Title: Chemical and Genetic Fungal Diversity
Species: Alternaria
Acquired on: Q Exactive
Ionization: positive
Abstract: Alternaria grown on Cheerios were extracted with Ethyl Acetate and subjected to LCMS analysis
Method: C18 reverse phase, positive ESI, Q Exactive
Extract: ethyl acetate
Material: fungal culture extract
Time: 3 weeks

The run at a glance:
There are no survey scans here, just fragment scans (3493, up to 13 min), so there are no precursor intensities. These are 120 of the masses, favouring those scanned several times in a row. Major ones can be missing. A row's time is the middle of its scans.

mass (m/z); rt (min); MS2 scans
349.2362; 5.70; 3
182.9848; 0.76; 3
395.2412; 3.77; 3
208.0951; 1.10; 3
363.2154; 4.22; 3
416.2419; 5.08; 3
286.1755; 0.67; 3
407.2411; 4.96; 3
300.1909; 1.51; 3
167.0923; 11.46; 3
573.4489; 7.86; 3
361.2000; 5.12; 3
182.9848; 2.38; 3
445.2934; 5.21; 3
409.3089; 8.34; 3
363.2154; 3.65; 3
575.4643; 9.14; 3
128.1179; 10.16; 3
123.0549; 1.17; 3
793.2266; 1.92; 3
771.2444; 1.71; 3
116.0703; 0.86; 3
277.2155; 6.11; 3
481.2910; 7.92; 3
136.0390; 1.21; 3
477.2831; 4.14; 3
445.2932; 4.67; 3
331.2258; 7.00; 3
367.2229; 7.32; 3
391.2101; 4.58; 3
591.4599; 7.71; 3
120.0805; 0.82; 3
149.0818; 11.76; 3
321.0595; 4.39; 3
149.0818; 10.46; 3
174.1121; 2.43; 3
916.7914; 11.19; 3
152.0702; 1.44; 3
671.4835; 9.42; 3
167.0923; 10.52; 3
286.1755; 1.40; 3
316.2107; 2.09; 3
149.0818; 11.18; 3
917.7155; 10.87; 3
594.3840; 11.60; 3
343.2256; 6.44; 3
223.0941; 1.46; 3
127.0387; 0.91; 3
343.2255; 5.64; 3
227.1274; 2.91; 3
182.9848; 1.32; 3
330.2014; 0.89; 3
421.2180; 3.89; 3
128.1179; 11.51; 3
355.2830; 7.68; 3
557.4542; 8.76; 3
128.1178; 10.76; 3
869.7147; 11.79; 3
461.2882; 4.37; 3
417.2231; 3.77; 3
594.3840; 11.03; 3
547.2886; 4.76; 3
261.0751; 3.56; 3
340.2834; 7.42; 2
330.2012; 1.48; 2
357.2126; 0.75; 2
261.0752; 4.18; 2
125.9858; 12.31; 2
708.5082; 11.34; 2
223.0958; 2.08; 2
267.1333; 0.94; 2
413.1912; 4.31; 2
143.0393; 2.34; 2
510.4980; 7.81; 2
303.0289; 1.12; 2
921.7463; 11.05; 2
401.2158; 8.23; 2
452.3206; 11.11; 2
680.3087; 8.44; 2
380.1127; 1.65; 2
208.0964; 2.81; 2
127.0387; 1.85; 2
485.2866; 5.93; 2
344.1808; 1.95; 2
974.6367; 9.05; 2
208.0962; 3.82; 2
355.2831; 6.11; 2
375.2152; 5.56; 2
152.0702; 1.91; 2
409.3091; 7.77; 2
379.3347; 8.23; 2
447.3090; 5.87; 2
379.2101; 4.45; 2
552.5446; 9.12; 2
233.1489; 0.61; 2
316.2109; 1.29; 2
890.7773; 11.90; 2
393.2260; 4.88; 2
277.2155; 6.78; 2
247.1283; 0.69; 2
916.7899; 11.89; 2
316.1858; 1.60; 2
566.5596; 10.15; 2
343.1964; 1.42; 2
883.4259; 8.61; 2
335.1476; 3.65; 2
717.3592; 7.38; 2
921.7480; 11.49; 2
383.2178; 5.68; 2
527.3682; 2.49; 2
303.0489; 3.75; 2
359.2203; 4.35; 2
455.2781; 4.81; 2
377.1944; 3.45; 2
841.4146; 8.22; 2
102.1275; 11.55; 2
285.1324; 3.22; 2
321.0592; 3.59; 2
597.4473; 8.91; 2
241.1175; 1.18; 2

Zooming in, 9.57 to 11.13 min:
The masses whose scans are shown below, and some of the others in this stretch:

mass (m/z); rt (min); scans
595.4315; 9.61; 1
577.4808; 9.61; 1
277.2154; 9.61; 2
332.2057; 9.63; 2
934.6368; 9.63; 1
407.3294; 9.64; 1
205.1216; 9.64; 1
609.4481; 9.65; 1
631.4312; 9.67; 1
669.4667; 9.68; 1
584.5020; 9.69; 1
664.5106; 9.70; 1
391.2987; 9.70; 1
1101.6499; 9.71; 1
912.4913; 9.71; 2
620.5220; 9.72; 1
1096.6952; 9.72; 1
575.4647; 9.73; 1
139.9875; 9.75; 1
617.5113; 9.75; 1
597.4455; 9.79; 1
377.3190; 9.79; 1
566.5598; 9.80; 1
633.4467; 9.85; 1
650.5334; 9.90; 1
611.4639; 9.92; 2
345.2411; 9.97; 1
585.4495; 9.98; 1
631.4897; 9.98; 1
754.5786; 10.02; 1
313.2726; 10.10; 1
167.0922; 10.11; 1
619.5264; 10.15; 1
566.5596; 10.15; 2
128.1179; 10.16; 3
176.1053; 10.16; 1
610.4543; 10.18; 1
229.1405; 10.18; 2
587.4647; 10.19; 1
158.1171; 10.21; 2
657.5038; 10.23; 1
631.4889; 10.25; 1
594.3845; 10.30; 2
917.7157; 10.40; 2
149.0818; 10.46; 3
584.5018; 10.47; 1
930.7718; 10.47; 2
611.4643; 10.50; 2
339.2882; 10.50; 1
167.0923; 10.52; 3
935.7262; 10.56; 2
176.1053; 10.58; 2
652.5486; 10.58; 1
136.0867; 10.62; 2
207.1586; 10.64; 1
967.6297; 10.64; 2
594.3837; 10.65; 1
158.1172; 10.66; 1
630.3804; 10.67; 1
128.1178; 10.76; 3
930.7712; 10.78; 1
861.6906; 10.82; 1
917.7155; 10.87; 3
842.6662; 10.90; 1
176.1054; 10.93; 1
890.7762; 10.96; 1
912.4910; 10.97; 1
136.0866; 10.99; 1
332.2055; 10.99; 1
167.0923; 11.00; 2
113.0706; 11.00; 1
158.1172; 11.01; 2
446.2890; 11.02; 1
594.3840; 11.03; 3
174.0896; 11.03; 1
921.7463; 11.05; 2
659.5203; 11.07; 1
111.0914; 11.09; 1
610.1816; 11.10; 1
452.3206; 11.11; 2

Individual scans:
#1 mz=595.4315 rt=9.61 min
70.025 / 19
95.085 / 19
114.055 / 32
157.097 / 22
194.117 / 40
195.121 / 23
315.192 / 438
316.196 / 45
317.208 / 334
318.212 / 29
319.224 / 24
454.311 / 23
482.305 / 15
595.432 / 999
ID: Ion formula probably C36H60NaO5+.
Peak assignments:
95.085 C7H11+
195.121 C8H19O5+
315.192 C18H28NaO3+
317.208 C18H30NaO3+
319.224 C18H32NaO3+
595.432 C36H60NaO5+ precursor

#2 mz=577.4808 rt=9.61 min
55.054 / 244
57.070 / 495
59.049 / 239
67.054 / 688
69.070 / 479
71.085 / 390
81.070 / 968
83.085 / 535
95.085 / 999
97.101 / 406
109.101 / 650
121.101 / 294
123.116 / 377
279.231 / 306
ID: Ion formula probably C36H65O5+. Class: Glycerolipids. A better scan would help confirm this.
Peak assignments:
55.054 C4H7+
57.070 C4H9+
59.049 C3H7O+
67.054 C5H7+
69.070 C5H9+
71.085 C5H11+
81.070 C6H9+
83.085 C6H11+
95.085 C7H11+
97.101 C7H13+
109.101 C8H13+
121.101 C9H13+
123.116 C9H15+
279.231 C18H31O2+

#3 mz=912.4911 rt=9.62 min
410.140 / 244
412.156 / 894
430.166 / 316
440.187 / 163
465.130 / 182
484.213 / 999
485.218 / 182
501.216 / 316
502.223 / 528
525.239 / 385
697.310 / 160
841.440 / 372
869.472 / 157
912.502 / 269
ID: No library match. No formula scored well.

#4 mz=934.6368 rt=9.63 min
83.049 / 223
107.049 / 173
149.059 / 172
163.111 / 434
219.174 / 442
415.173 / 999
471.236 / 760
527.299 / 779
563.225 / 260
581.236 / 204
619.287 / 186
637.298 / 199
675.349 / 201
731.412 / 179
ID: Likely CC(C)(C)c1cc(CCC(=O)OCC(CO)(COC(=O)CCc2cc(C(C)(C)C)c(O)c(C(C)(C)C)c2)COC(=O)CCc2cc(C(C)(C)C)c(O)c(C(C)(C)C)c2)cc(C(C)(C)C)c1O (C56H84O10, [M+NH4]+).
Peak assignments:
83.049 C5H7O+
107.049 C7H7O+ hydroxybenzyl
149.059 C9H9O2+
163.111 C11H15O+
219.174 C15H23O+ (piece *Cc1cc(C(C)(C)C)c(O)c(C(C)(C)C)c1)
415.173 C23H27O7+
471.236 C27H35O7+
527.299 C31H43O7+
581.236 C32H37O10+
637.298 C36H45O10+
Possible structures for C56H84O10 [M+NH4]+ (probability):
CC(C)(C)c1cc(CCC(=O)OCC(CO)(COC(=O)CCc2cc(C(C)(C)C)c(O)c(C(C)(C)C)c2)COC(=O)CCc2cc(C(C)(C)C)c(O)c(C(C)(C)C)c2)cc(C(C)(C)C)c1O (0.75)
other (0.25)

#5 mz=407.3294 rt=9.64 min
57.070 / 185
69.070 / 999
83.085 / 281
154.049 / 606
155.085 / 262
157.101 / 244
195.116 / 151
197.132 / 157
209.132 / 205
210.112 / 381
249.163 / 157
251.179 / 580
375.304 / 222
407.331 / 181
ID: Ion formula probably C29H43O+.
Peak assignments:
57.070 C4H9+
69.070 C5H9+
83.085 C6H11+
155.085 C12H11+
157.101 C12H13+
195.116 C15H15+
197.132 C15H17+
209.132 C16H17+
249.163 C19H21+
251.179 C19H23+
375.304 C28H39+ loss of CH4O
407.331 C29H43O+ precursor
Possible structures for C29H46O3 [M+H-2H2O]+ (probability):
COC1C=C2C(=CCC3(C)C2CCC3C(C)C=CC(C)C(C)C)C2(C)CCC(O)CC12O (0.17)
other (0.83)

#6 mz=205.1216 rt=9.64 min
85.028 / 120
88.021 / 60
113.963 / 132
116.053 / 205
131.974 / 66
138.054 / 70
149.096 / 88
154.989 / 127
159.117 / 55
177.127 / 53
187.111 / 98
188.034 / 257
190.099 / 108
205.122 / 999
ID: Ion formula C13H17O2+; adduct and structure open. A better scan would help confirm this.

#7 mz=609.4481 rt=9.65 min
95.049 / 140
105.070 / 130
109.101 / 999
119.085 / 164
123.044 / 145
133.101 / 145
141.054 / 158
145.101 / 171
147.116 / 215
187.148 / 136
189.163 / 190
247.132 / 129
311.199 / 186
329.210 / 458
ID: Ion formula probably C39H61O5+. A better scan would help confirm this.
Peak assignments:
95.049 C6H7O+
105.070 C8H9+
109.101 C8H13+
119.085 C9H11+
123.044 C7H7O2+
133.101 C10H13+
141.054 C7H9O3+
145.101 C11H13+
147.116 C11H15+
187.148 C14H19+
189.163 C14H21+
247.132 C15H19O3+
311.199 C21H27O2+
329.210 C21H29O3+

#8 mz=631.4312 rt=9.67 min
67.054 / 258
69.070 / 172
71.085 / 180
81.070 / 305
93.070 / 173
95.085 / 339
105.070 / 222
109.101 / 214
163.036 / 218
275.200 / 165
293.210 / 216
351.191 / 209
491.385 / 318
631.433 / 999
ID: Ion formula probably C39H60NaO5+.
Peak assignments:
67.054 C5H7+
69.070 C5H9+
71.085 C5H11+
81.070 C6H9+
93.070 C7H9+
95.085 C7H11+
105.070 C8H9+
109.101 C8H13+
163.036 C7H8NaO3+
275.200 C18H27O2+
293.210 C18H29O3+
351.191 C21H28NaO3+
631.433 C39H60NaO5+ precursor

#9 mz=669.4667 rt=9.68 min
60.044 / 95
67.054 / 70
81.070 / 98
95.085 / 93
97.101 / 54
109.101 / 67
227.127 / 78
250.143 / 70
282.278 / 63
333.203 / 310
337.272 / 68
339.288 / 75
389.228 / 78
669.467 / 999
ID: Ion formula probably C39H66NaO7+. Another ion of the same compound would help confirm this.
Peak assignments:
67.054 C5H7+
81.070 C6H9+
95.085 C7H11+
97.101 C7H13+
109.101 C8H13+
227.127 C12H19O4+
333.203 C18H30NaO4+
337.272 C21H37O3+
339.288 C21H39O3+
389.228 C21H34NaO5+
669.467 C39H66NaO7+ precursor

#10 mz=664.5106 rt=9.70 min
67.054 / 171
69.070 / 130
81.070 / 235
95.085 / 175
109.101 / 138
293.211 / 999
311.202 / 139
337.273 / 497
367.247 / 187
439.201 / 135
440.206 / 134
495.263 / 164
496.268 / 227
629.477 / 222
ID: Ion formula probably C39H70NO7+. A better scan would help confirm this.
Peak assignments:
67.054 C5H7+
69.070 C5H9+
81.070 C6H9+
95.085 C7H11+
109.101 C8H13+
293.211 C18H29O3+
337.273 C21H37O3+
367.247 C21H35O5+
629.477 C39H65O6+ loss of H2O + NH3

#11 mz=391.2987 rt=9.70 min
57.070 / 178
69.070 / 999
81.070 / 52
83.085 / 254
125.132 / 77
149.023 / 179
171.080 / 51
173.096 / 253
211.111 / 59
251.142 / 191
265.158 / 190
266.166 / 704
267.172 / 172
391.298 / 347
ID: Ion formula probably C28H39O+. Another ion of the same compound would help confirm this.
Peak assignments:
57.070 C4H9+
69.070 C5H9+
81.070 C6H9+
83.085 C6H11+
125.132 C9H17+
171.080 C12H11O+
173.096 C12H13O+
211.111 C15H15O+
251.142 C18H19O+
265.158 C19H21O+
266.166 C19H22O+•
391.298 C28H39O+ precursor

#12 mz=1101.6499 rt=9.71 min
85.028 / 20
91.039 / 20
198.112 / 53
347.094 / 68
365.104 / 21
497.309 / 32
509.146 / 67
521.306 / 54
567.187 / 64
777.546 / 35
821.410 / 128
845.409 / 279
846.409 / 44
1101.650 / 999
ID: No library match. No formula scored well. Losses from the precursor: C12H20O10 to 777.546. Low-mass fragments fit 91.039 C3H7O3+, 85.028 C4H5O2+.

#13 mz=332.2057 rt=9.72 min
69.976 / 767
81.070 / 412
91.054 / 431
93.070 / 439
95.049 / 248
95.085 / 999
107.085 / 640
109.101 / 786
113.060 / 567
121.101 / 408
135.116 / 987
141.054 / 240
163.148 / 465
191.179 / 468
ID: Ion formula probably C16H30NO6+. A better scan would help confirm this.
Peak assignments:
81.070 C6H9+
91.054 C7H7+
93.070 C7H9+
95.049 C6H7O+
95.085 C7H11+
107.085 C8H11+
109.101 C8H13+
113.060 C6H9O2+
121.101 C9H13+
135.116 C10H15+
141.054 C7H9O3+
163.148 C12H19+
191.179 C14H23+

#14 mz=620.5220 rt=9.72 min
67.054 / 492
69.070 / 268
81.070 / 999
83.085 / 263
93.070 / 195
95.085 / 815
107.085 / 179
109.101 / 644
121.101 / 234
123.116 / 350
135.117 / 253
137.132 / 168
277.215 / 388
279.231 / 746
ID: Likely formula C38H66O5 ([M+NH4]+, ion C38H70NO5+).
Peak assignments:
67.054 C5H7+
69.070 C5H9+
81.070 C6H9+
83.085 C6H11+
93.070 C7H9+
95.085 C7H11+
107.085 C8H11+
109.101 C8H13+
121.101 C9H13+
123.116 C9H15+
135.117 C10H15+
137.132 C10H17+
277.215 C18H29O2+
279.231 C18H31O2+

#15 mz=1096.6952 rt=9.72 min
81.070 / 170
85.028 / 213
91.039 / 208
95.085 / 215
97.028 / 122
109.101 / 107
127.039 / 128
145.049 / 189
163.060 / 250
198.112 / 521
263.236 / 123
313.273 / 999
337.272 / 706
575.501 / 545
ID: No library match. No formula scored well. Low-mass fragments fit 163.060 C6H11O5+, 145.049 C6H9O4+, 127.039 C6H7O3+, 109.101 C8H13+, 97.028 C5H5O2+, 95.085 C7H11+, 91.039 C3H7O3+, 85.028 C4H5O2+, 81.070 C6H9+. Commonly read as 163.060 (hexose oxonium), though other structures fit.

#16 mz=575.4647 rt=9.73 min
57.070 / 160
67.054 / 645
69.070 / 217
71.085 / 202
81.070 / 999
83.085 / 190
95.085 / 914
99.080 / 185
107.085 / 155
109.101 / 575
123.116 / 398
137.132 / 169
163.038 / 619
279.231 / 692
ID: Ion formula probably C36H63O5+. A better scan would help confirm this.
Peak assignments:
57.070 C4H9+
67.054 C5H7+
69.070 C5H9+
71.085 C5H11+
81.070 C6H9+
83.085 C6H11+
95.085 C7H11+
99.080 C6H11O+
107.085 C8H11+
109.101 C8H13+
123.116 C9H15+
137.132 C10H17+
163.038 C9H7O3+
279.231 C18H31O2+

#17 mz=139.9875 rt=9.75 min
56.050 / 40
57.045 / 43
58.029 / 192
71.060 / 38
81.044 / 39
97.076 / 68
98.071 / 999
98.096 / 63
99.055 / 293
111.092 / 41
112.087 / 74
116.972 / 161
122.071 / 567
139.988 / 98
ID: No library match. No formula scored well.

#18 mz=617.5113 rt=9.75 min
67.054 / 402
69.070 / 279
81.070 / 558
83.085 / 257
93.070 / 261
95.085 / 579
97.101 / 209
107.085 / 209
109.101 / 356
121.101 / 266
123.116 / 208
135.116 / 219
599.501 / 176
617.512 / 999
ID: Ion formula probably C39H69O5+.
Peak assignments:
67.054 C5H7+
69.070 C5H9+
81.070 C6H9+
83.085 C6H11+
93.070 C7H9+
95.085 C7H11+
97.101 C7H13+
107.085 C8H11+
109.101 C8H13+
121.101 C9H13+
123.116 C9H15+
135.116 C10H15+
599.501 C39H67O4+ loss of H2O
617.512 C39H69O5+ precursor

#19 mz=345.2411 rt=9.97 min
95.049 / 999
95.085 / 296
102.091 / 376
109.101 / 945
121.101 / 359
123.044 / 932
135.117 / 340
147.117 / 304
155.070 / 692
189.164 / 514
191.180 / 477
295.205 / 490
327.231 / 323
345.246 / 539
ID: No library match. No formula scored well. Losses from the precursor: H2O to 327.231. Low-mass fragments fit 155.070 C8H11O3+, 147.117 C11H15+, 135.117 C10H15+, 123.044 C7H7O2+, 121.101 C9H13+, 109.101 C8H13+, 102.091 C5H12NO+, 95.085 C7H11+, 95.049 C6H7O+.

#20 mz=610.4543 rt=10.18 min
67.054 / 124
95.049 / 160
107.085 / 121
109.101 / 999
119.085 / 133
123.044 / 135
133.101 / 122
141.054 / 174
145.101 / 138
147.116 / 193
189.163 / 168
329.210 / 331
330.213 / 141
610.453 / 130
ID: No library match. No formula scored well. Low-mass fragments fit 147.116 C11H15+, 145.101 C11H13+, 141.054 C7H9O3+, 133.101 C10H13+, 123.044 C7H7O2+, 119.085 C9H11+, 109.101 C8H13+, 107.085 C8H11+, 95.049 C6H7O+, 67.054 C5H7+.

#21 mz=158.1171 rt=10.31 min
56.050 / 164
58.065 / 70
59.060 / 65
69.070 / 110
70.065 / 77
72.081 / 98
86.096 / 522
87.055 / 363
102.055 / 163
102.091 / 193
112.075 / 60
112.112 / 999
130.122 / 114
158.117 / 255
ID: Likely formula C8H15NO2 ([M+H]+, ion C8H16NO2+).
Peak assignments:
56.050 C3H6N+
58.065 C3H8N+
69.070 C5H9+ loss of C3H7NO2
70.065 C4H8N+ loss of C4H8O2
72.081 C4H10N+ loss of C4H6O2
86.096 C5H12N+ loss of C3H4O2
102.055 C4H8NO2+ loss of C4H8
102.091 C5H12NO+ loss of C3H4O
112.075 C6H10NO+ loss of C2H6O
112.112 C7H14N+ loss of CH2O2
130.122 C7H16NO+ loss of CO
158.117 C8H16NO2+ precursor
Possible structures for C8H15NO2 [M+H]+ (probability):
2-(ethenylamino)-4-methylpentanoic acid, C=CNC(CC(C)C)C(=O)O (0.13)
2-methyl-4-(2-methylpropyl)-1,3-oxazolidin-5-one, CC(C)CC1NC(C)OC1=O (0.04)
other (0.83)

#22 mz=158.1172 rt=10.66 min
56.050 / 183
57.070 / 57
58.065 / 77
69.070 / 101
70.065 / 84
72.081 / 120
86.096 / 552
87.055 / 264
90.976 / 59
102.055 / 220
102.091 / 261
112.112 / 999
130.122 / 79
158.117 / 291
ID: Likely formula C8H15NO2 ([M+H]+, ion C8H16NO2+).
Peak assignments:
56.050 C3H6N+
57.070 C4H9+
58.065 C3H8N+
69.070 C5H9+ loss of C3H7NO2
70.065 C4H8N+ loss of C4H8O2
72.081 C4H10N+ loss of C4H6O2
86.096 C5H12N+ loss of C3H4O2
102.055 C4H8NO2+ loss of C4H8
102.091 C5H12NO+ loss of C3H4O
112.112 C7H14N+ loss of CH2O2
130.122 C7H16NO+ loss of CO
158.117 C8H16NO2+ precursor
Possible structures for C8H15NO2 [M+H]+ (probability):
2-(ethenylamino)-4-methylpentanoic acid, C=CNC(CC(C)C)C(=O)O (0.13)
2-methyl-4-(2-methylpropyl)-1,3-oxazolidin-5-one, CC(C)CC1NC(C)OC1=O (0.04)
other (0.83)

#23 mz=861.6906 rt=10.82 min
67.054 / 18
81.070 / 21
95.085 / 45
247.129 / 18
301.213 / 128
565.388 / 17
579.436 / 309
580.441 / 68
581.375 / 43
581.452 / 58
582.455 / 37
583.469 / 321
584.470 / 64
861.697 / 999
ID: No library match. No formula scored well. Low-mass fragments fit 95.085 C7H11+, 81.070 C6H9+, 67.054 C5H7+.

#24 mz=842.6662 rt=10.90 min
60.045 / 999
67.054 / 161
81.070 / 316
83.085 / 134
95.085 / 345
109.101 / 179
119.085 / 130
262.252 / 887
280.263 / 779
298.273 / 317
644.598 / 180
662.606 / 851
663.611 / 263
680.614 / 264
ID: Probably HexCer 42:2;O4, C48H91NO10, as [M+H]+.
Peak assignments:
60.045 C2H6NO+
67.054 C5H7+
81.070 C6H9+
83.085 C6H11+
95.085 C7H11+
109.101 C8H13+
119.085 C9H11+
262.252 C18H32N+
280.263 C18H34NO+
298.273 C18H36NO2+
662.606 C42H80NO4+

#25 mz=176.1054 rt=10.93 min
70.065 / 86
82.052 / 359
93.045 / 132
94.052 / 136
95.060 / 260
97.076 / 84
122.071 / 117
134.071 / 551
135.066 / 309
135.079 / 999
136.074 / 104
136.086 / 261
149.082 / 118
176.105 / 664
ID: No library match. No formula scored well. Low-mass fragments fit 149.082 C7H9N4+, 136.086 C7H10N3+, 135.066 C6H7N4+, 134.071 C7H8N3+, 122.071 C6H8N3+, 70.065 C4H8N+.

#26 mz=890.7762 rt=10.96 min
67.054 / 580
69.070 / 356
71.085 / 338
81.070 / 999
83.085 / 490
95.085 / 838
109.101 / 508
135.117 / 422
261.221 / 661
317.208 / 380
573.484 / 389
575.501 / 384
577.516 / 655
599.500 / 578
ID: Ion formula probably C55H104NO7+.
Peak assignments:
67.054 C5H7+
69.070 C5H9+
71.085 C5H11+
81.070 C6H9+
83.085 C6H11+
95.085 C7H11+
109.101 C8H13+
135.117 C10H15+
261.221 C18H29O+
575.501 C37H67O4+
577.516 C37H69O4+

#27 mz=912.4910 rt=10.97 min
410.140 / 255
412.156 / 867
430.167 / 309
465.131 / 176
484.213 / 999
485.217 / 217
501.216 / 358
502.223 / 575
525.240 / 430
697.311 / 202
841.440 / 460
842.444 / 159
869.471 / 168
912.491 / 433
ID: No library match. No formula scored well.

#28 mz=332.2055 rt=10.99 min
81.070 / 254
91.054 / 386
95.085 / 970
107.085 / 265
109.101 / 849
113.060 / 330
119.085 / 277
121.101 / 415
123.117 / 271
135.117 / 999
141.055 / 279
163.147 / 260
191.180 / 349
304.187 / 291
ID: Ion formula probably C16H30NO6+. A better scan would help confirm this.
Peak assignments:
81.070 C6H9+
91.054 C7H7+
95.085 C7H11+
107.085 C8H11+
109.101 C8H13+
113.060 C6H9O2+
119.085 C9H11+
121.101 C9H13+
123.117 C9H15+
135.117 C10H15+
141.055 C7H9O3+
163.147 C12H19+
191.180 C14H23+

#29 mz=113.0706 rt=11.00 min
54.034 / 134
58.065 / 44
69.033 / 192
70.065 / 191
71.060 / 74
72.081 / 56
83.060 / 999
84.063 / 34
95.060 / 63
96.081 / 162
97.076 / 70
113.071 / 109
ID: Likely formula C5H8N2O ([M+H]+, ion C5H9N2O+).
Peak assignments:
54.034 C3H4N+ loss of C2H5NO
58.065 C3H8N+ loss of C2HNO
69.033 C4H5O+ loss of CH4N2
70.065 C4H8N+ loss of HNCO
71.060 C3H7N2+ loss of C2H2O
83.060 C4H7N2+ loss of CH2O
95.060 C5H7N2+ loss of H2O
113.071 C5H9N2O+ precursor

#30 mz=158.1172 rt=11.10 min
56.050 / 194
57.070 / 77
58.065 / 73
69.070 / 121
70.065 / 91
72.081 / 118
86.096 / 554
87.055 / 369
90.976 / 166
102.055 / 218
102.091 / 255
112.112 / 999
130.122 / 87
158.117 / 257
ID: Likely formula C8H15NO2 ([M+H]+, ion C8H16NO2+).
Peak assignments:
56.050 C3H6N+
57.070 C4H9+
58.065 C3H8N+
69.070 C5H9+ loss of C3H7NO2
70.065 C4H8N+ loss of C4H8O2
72.081 C4H10N+ loss of C4H6O2
86.096 C5H12N+ loss of C3H4O2
102.055 C4H8NO2+ loss of C4H8
102.091 C5H12NO+ loss of C3H4O
112.112 C7H14N+ loss of CH2O2
130.122 C7H16NO+ loss of CO
158.117 C8H16NO2+ precursor
Possible structures for C8H15NO2 [M+H]+ (probability):
2-(ethenylamino)-4-methylpentanoic acid, C=CNC(CC(C)C)C(=O)O (0.12)
2-methyl-4-(2-methylpropyl)-1,3-oxazolidin-5-one, CC(C)CC1NC(C)OC1=O (0.04)
other (0.84)

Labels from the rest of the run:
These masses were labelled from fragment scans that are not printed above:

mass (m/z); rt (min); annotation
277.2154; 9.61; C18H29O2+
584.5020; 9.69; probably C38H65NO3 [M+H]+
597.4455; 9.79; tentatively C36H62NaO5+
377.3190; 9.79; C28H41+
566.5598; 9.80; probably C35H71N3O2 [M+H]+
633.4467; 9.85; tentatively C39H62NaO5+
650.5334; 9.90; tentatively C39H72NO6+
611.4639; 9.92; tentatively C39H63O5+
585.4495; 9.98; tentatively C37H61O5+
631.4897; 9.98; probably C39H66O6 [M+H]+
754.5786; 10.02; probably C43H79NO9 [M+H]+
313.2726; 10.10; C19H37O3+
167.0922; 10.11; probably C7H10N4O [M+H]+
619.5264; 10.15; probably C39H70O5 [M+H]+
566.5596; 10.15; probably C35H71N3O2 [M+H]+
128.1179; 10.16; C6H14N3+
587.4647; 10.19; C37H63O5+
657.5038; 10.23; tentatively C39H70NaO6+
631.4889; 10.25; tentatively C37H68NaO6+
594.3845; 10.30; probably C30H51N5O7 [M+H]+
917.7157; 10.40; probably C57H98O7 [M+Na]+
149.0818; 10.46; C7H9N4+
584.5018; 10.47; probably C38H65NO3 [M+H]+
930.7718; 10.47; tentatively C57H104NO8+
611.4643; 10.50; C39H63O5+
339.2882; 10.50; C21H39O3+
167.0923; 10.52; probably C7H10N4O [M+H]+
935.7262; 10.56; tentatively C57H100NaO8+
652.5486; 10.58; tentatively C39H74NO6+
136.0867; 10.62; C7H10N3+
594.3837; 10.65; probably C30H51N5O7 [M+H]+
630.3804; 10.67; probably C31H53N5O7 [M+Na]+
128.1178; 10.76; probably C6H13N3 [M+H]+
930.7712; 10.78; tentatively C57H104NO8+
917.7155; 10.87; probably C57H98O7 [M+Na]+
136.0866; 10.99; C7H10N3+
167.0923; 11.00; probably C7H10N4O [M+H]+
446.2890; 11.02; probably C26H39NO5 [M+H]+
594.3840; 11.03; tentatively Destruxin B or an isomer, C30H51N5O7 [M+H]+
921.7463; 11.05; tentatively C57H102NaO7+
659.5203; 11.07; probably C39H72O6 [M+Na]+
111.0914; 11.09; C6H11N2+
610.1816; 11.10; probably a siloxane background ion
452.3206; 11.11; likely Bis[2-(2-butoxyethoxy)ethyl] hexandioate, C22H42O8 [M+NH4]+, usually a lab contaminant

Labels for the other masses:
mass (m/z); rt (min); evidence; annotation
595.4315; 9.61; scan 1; tentatively C36H60NaO5+
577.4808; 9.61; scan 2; tentatively C36H65O5+
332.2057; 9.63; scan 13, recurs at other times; tentatively C16H30NO6+ (perhaps background, or a peak's tail)
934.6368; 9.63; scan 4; likely CC(C)(C)c1cc(CCC(=O)OCC(CO)(COC(=O)CCc2cc(C(C)(C)C)c(O)c(C(C)(C)C)c2)COC(=O)CCc2cc(C(C)(C)C)c(O)c(C(C)(C)C)c2)cc(C(C)(C)C)c1O, C56H84O10 [M+NH4]+, usually a lab contaminant
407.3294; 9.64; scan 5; tentatively C29H43O+
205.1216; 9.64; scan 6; probably C13H17O2+
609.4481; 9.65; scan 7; tentatively C39H61O5+
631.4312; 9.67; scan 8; tentatively C39H60NaO5+
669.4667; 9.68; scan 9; tentatively C39H66NaO7+
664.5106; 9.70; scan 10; tentatively C39H70NO7+
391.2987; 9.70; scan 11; tentatively C28H39O+
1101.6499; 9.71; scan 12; unlabelled
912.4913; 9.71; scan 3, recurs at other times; unlabelled (perhaps background, or a peak's tail)
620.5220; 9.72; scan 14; probably C38H66O5 [M+NH4]+
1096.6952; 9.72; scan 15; unlabelled
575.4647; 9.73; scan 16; tentatively C36H63O5+
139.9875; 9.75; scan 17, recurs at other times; unlabelled (perhaps background, or a peak's tail)
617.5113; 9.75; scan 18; tentatively C39H69O5+
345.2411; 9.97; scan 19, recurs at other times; unlabelled (perhaps background, or a peak's tail)
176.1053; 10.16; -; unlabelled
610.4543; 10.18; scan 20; unlabelled
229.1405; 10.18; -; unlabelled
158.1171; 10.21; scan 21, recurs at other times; probably C8H15NO2 [M+H]+ (perhaps background, or a peak's tail)
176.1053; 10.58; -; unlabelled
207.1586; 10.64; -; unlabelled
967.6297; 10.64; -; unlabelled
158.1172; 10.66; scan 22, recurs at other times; probably C8H15NO2 [M+H]+ (perhaps background, or a peak's tail)
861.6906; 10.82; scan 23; unlabelled
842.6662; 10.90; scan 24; likely HexCer 42:2;O4, C48H91NO10 [M+H]+
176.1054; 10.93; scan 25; unlabelled
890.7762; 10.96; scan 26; tentatively C55H104NO7+
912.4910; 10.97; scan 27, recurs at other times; unlabelled (perhaps background, or a peak's tail)
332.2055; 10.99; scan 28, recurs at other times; tentatively C16H30NO6+ (perhaps background, or a peak's tail)
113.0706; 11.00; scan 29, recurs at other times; probably C5H8N2O [M+H]+ (perhaps background, or a peak's tail)
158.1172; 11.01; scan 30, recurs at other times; probably C8H15NO2 [M+H]+ (perhaps background, or a peak's tail)
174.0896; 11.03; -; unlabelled